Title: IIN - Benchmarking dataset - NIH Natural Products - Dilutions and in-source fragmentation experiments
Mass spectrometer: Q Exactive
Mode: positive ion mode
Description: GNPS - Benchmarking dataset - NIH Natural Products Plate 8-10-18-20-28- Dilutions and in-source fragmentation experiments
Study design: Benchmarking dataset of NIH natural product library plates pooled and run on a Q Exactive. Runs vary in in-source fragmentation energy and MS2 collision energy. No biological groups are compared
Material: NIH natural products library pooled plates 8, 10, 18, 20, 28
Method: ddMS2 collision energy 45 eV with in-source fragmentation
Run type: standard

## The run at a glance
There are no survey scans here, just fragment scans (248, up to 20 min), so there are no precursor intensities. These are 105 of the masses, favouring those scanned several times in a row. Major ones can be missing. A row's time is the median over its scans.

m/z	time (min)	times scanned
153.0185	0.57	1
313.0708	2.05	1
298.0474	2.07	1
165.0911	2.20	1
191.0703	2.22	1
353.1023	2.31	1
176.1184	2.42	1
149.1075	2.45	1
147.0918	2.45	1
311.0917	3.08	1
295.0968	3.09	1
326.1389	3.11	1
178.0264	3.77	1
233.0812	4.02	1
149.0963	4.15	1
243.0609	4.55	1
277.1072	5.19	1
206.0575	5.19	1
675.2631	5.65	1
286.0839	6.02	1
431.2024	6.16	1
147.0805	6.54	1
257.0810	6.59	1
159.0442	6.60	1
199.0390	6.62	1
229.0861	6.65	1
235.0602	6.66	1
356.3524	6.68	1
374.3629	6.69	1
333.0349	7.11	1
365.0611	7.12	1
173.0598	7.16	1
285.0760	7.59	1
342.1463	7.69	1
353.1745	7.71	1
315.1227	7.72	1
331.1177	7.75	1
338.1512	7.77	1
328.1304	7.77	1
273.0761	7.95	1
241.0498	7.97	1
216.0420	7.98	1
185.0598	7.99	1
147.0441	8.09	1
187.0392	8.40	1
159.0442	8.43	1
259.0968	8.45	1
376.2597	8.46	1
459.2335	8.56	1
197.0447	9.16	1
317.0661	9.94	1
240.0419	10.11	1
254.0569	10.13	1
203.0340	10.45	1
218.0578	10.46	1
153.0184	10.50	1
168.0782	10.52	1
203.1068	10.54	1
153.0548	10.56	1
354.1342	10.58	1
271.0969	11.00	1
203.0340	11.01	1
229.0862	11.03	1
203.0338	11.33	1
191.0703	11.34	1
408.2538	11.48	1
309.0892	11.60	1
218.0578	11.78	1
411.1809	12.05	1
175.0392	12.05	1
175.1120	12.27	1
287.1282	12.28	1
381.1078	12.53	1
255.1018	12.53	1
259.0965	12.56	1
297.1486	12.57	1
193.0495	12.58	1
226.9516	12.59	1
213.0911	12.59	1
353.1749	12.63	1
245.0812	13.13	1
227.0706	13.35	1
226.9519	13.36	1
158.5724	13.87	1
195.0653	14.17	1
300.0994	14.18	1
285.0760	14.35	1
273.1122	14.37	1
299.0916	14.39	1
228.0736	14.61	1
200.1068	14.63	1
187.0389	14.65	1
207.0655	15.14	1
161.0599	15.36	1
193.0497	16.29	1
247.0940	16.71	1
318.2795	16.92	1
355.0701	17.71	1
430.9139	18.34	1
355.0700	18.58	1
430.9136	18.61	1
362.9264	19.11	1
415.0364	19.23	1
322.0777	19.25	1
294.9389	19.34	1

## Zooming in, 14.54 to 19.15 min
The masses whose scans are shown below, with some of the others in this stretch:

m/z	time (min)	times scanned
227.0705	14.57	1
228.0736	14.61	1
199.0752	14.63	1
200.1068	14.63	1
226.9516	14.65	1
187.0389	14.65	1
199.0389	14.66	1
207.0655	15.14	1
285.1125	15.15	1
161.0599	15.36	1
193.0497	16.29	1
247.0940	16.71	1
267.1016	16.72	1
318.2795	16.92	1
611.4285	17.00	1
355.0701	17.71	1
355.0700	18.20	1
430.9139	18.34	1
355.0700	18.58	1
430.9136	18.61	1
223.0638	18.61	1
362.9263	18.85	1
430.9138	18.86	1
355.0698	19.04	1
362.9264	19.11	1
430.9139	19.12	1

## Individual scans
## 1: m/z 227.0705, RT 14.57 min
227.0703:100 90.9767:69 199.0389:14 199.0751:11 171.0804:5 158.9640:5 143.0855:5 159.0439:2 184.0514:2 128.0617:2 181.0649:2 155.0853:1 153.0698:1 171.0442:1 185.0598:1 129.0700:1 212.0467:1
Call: The ion is C14H11O3+.

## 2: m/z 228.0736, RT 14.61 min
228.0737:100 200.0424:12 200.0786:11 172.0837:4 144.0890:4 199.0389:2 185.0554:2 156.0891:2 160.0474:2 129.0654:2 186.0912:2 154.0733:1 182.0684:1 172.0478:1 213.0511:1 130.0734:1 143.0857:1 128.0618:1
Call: The ion is C14H11O3+. What was isolated is the M+1 isotope of that ion.

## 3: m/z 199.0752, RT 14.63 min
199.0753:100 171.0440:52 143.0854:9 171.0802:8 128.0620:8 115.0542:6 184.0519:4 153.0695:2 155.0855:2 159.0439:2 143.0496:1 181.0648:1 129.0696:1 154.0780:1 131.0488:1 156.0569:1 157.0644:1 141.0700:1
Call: The ion is C13H11O2+.
Peak formulas, by exact mass:
  m/z 115.0542 C9H7+ (C4H4O2 lost)
  m/z 128.0620 C10H8+•
  m/z 143.0854 C11H11+ (C2O2 lost)
  m/z 171.0440 C11H7O2+ (C2H4 lost)
  m/z 171.0802 C12H11O+ (CO lost)
  m/z 199.0753 C13H11O2+ (precursor)

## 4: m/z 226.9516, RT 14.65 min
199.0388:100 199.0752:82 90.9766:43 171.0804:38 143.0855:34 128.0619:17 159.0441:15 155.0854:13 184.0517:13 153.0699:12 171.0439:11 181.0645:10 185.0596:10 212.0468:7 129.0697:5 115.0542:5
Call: No confident formula. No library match.

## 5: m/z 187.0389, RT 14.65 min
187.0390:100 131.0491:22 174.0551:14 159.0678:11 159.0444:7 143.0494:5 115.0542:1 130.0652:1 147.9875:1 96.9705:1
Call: C11H7O3+; most likely C11H6O3 as [M+H]+. No structure assigned. Class: Coumarins and derivatives.
Peak formulas, by exact mass:
  m/z 115.0542 C9H7+ (C2O3 lost)
  m/z 131.0491 C9H7O+ (C2O2 lost)
  m/z 143.0494 C10H7O+ (CO2 lost)
  m/z 159.0444 C10H7O2+ (CO lost)
  m/z 187.0390 C11H7O3+ (precursor)
Possible structures for C11H6O3 [M+H]+ (probability):
  Psoralen, O=c1ccc2cc3ccoc3cc2o1: 22%
  angelicin, O=c1ccc2ccc3occc3c2o1: 11%
  Pseudoisopsoralen, O=c1ccc2ccc3ccoc3c2o1: 9%
  pyrano[3,2-b][1]benzofuran-2-one, O=c1ccc2oc3ccccc3c2o1: 7%
  O=c1cc2ccoc3ccoc(c1)c23: 5%
  something else: 46%

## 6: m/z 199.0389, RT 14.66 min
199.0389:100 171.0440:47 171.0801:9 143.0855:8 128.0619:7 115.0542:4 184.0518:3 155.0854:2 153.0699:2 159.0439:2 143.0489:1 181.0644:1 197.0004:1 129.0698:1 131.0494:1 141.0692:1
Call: Ion formula probably C12H7O3+.
Peak formulas, by exact mass:
  m/z 115.0542 C9H7+ (C3O3 lost)
  m/z 171.0440 C11H7O2+ (CO lost)
  m/z 199.0389 C12H7O3+ (precursor)
Possible structures for C12H6O3 [M+H]+ (probability):
  Naphtho[1,2-b]furan-4,5-dione, O=C1C(=O)c2ccoc2-c2ccccc21: 7%
  dibenzofuran-1,2-dione, O=C1C=Cc2oc3ccccc3c2C1=O: 6%
  benzo[e][1]benzofuran-4,5-dione, O=C1C(=O)c2occc2-c2ccccc21: 5%
  1,8-Naphthalic anhydride, O=C1OC(=O)c2cccc3cccc1c23: 4%
  benzo[f][1]benzofuran-2,3-dione, O=C1Oc2cc3ccccc3cc2C1=O: 3%
  something else: 75%

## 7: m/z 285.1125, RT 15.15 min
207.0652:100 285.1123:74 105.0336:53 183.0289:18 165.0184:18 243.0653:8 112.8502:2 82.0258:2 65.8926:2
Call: C17H17O4+; most likely C17H16O4 as [M+H]+. No structure assigned. Class: Benzene and substituted derivatives.
Peak formulas, by exact mass:
  m/z 105.0336 C7H5O+
  m/z 165.0184 C8H5O4+
  m/z 207.0652 C11H11O4+ (C6H6 lost)
  m/z 243.0653 C14H11O4+ (C3H6 lost)
  m/z 285.1123 C17H17O4+ (precursor)

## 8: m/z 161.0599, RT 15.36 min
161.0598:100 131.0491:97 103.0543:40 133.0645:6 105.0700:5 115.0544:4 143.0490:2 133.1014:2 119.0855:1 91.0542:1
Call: The ion is C10H9O2+.
Peak formulas, by exact mass:
  m/z 103.0543 C8H7+ (C2H2O2 lost)
  m/z 105.0700 C8H9+ (C2O2 lost)
  m/z 115.0544 C9H7+ (CH2O2 lost)
  m/z 131.0491 C9H7O+ (CH2O lost)
  m/z 133.0645 C9H9O+ (CO lost)
  m/z 161.0598 C10H9O2+ (precursor)

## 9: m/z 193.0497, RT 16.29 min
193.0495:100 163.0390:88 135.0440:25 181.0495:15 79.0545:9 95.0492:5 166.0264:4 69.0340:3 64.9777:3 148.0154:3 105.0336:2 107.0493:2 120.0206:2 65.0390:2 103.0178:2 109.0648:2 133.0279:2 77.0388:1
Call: The ion is C10H9O4+.
Peak formulas, by exact mass:
  m/z 79.0545 C6H7+
  m/z 95.0492 C6H7O+ (C4H2O3 lost)
  m/z 135.0440 C8H7O2+ (C2H2O2 lost)
  m/z 163.0390 C9H7O3+ (CH2O lost)
  m/z 193.0495 C10H9O4+ (precursor)

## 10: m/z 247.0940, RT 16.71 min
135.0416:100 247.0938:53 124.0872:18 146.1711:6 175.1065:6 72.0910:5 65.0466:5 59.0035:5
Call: The ion is C12H16NaO4+.
Peak formulas, by exact mass:
  m/z 135.0416 C6H8NaO2+
  m/z 247.0938 C12H16NaO4+ (precursor)

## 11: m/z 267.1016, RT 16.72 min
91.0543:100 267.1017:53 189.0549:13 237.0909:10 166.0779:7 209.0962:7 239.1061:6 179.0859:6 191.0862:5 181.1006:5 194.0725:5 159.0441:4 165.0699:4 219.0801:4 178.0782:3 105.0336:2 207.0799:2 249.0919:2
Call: The ion is C17H15O3+.
Peak formulas, by exact mass:
  m/z 91.0543 C7H7+
  m/z 159.0441 C10H7O2+
  m/z 179.0859 C14H11+ (C3H4O3 lost)
  m/z 181.1006 C14H13+ (C3H2O3 lost)
  m/z 189.0549 C11H9O3+ (C6H6 lost)
  m/z 191.0862 C15H11+ (C2H4O3 lost)
  m/z 209.0962 C15H13O+ (C2H2O2 lost)
  m/z 237.0909 C16H13O2+ (CH2O lost)
  m/z 239.1061 C16H15O2+ (CO lost)
  m/z 267.1017 C17H15O3+ (precursor)

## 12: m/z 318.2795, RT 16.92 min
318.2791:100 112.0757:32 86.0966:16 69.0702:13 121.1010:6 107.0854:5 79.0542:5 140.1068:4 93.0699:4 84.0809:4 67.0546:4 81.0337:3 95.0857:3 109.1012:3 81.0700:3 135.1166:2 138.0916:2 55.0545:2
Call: The ion is C21H36NO+. Class: Piperidines.
Peak formulas, by exact mass:
  m/z 55.0545 C4H7+
  m/z 67.0546 C5H7+
  m/z 69.0702 C5H9+
  m/z 79.0542 C6H7+
  m/z 81.0337 C5H5O+
  m/z 81.0700 C6H9+
  m/z 84.0809 C5H10N+
  m/z 86.0966 C5H12N+
  m/z 93.0699 C7H9+
  m/z 95.0857 C7H11+
  m/z 107.0854 C8H11+
  m/z 109.1012 C8H13+
  m/z 112.0757 C6H10NO+
  m/z 121.1010 C9H13+
  m/z 135.1166 C10H15+
  m/z 138.0916 C8H12NO+
  m/z 140.1068 C8H14NO+
  m/z 318.2791 C21H36NO+ (precursor)

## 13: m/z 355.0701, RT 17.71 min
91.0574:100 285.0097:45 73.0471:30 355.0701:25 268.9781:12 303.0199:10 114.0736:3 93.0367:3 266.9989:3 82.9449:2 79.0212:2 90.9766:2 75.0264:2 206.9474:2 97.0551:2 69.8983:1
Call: Likely siloxane background ion.

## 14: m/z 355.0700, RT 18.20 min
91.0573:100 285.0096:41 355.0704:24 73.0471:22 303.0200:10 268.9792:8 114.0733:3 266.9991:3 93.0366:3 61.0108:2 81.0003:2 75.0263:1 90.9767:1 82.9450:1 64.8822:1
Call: Likely siloxane background ion.

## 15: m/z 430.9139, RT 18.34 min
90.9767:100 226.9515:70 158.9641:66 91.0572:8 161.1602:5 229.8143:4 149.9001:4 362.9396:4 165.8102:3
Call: Likely salt cluster ion.

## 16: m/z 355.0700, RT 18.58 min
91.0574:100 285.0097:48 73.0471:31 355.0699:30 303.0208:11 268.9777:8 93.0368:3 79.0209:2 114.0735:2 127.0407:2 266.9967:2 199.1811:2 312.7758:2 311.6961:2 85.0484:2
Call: Likely siloxane background ion.

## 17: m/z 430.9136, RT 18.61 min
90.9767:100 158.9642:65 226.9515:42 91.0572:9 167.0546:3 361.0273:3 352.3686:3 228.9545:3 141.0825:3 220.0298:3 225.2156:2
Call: Likely salt cluster ion.

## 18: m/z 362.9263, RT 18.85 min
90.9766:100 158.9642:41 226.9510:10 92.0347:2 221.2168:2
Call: Likely salt cluster ion.

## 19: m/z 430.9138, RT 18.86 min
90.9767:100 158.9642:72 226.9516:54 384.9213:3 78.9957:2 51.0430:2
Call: Likely salt cluster ion.

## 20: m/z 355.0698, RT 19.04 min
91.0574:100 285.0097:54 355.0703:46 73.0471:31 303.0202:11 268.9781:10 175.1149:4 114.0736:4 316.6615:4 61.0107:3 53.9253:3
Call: Likely siloxane background ion.

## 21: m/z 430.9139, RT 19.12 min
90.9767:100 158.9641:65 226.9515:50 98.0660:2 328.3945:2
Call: Likely salt cluster ion.

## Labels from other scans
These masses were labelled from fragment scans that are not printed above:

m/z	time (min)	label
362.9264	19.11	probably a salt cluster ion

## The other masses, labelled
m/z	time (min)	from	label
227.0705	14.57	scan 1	probably C14H11O3+
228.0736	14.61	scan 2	perhaps an isotope peak of C14H11O3+
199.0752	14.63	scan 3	C13H11O2+
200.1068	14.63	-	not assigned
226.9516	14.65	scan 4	not assigned
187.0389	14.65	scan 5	probably C11H6O3 [M+H]+
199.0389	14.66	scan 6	tentatively C12H7O3+
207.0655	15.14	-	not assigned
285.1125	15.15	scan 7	probably C17H16O4 [M+H]+
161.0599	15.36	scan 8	C10H9O2+
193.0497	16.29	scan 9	C10H9O4+
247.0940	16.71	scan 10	C12H16NaO4+
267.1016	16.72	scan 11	C17H15O3+
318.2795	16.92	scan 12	C21H36NO+
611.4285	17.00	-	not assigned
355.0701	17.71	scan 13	probably a siloxane background ion
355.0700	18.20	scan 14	probably a siloxane background ion
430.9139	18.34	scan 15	probably a salt cluster ion
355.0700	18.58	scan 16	probably a siloxane background ion
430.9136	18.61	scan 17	probably a salt cluster ion
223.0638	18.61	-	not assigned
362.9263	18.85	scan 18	probably a salt cluster ion
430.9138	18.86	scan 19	probably a salt cluster ion
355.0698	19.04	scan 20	probably a siloxane background ion
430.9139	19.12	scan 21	probably a salt cluster ion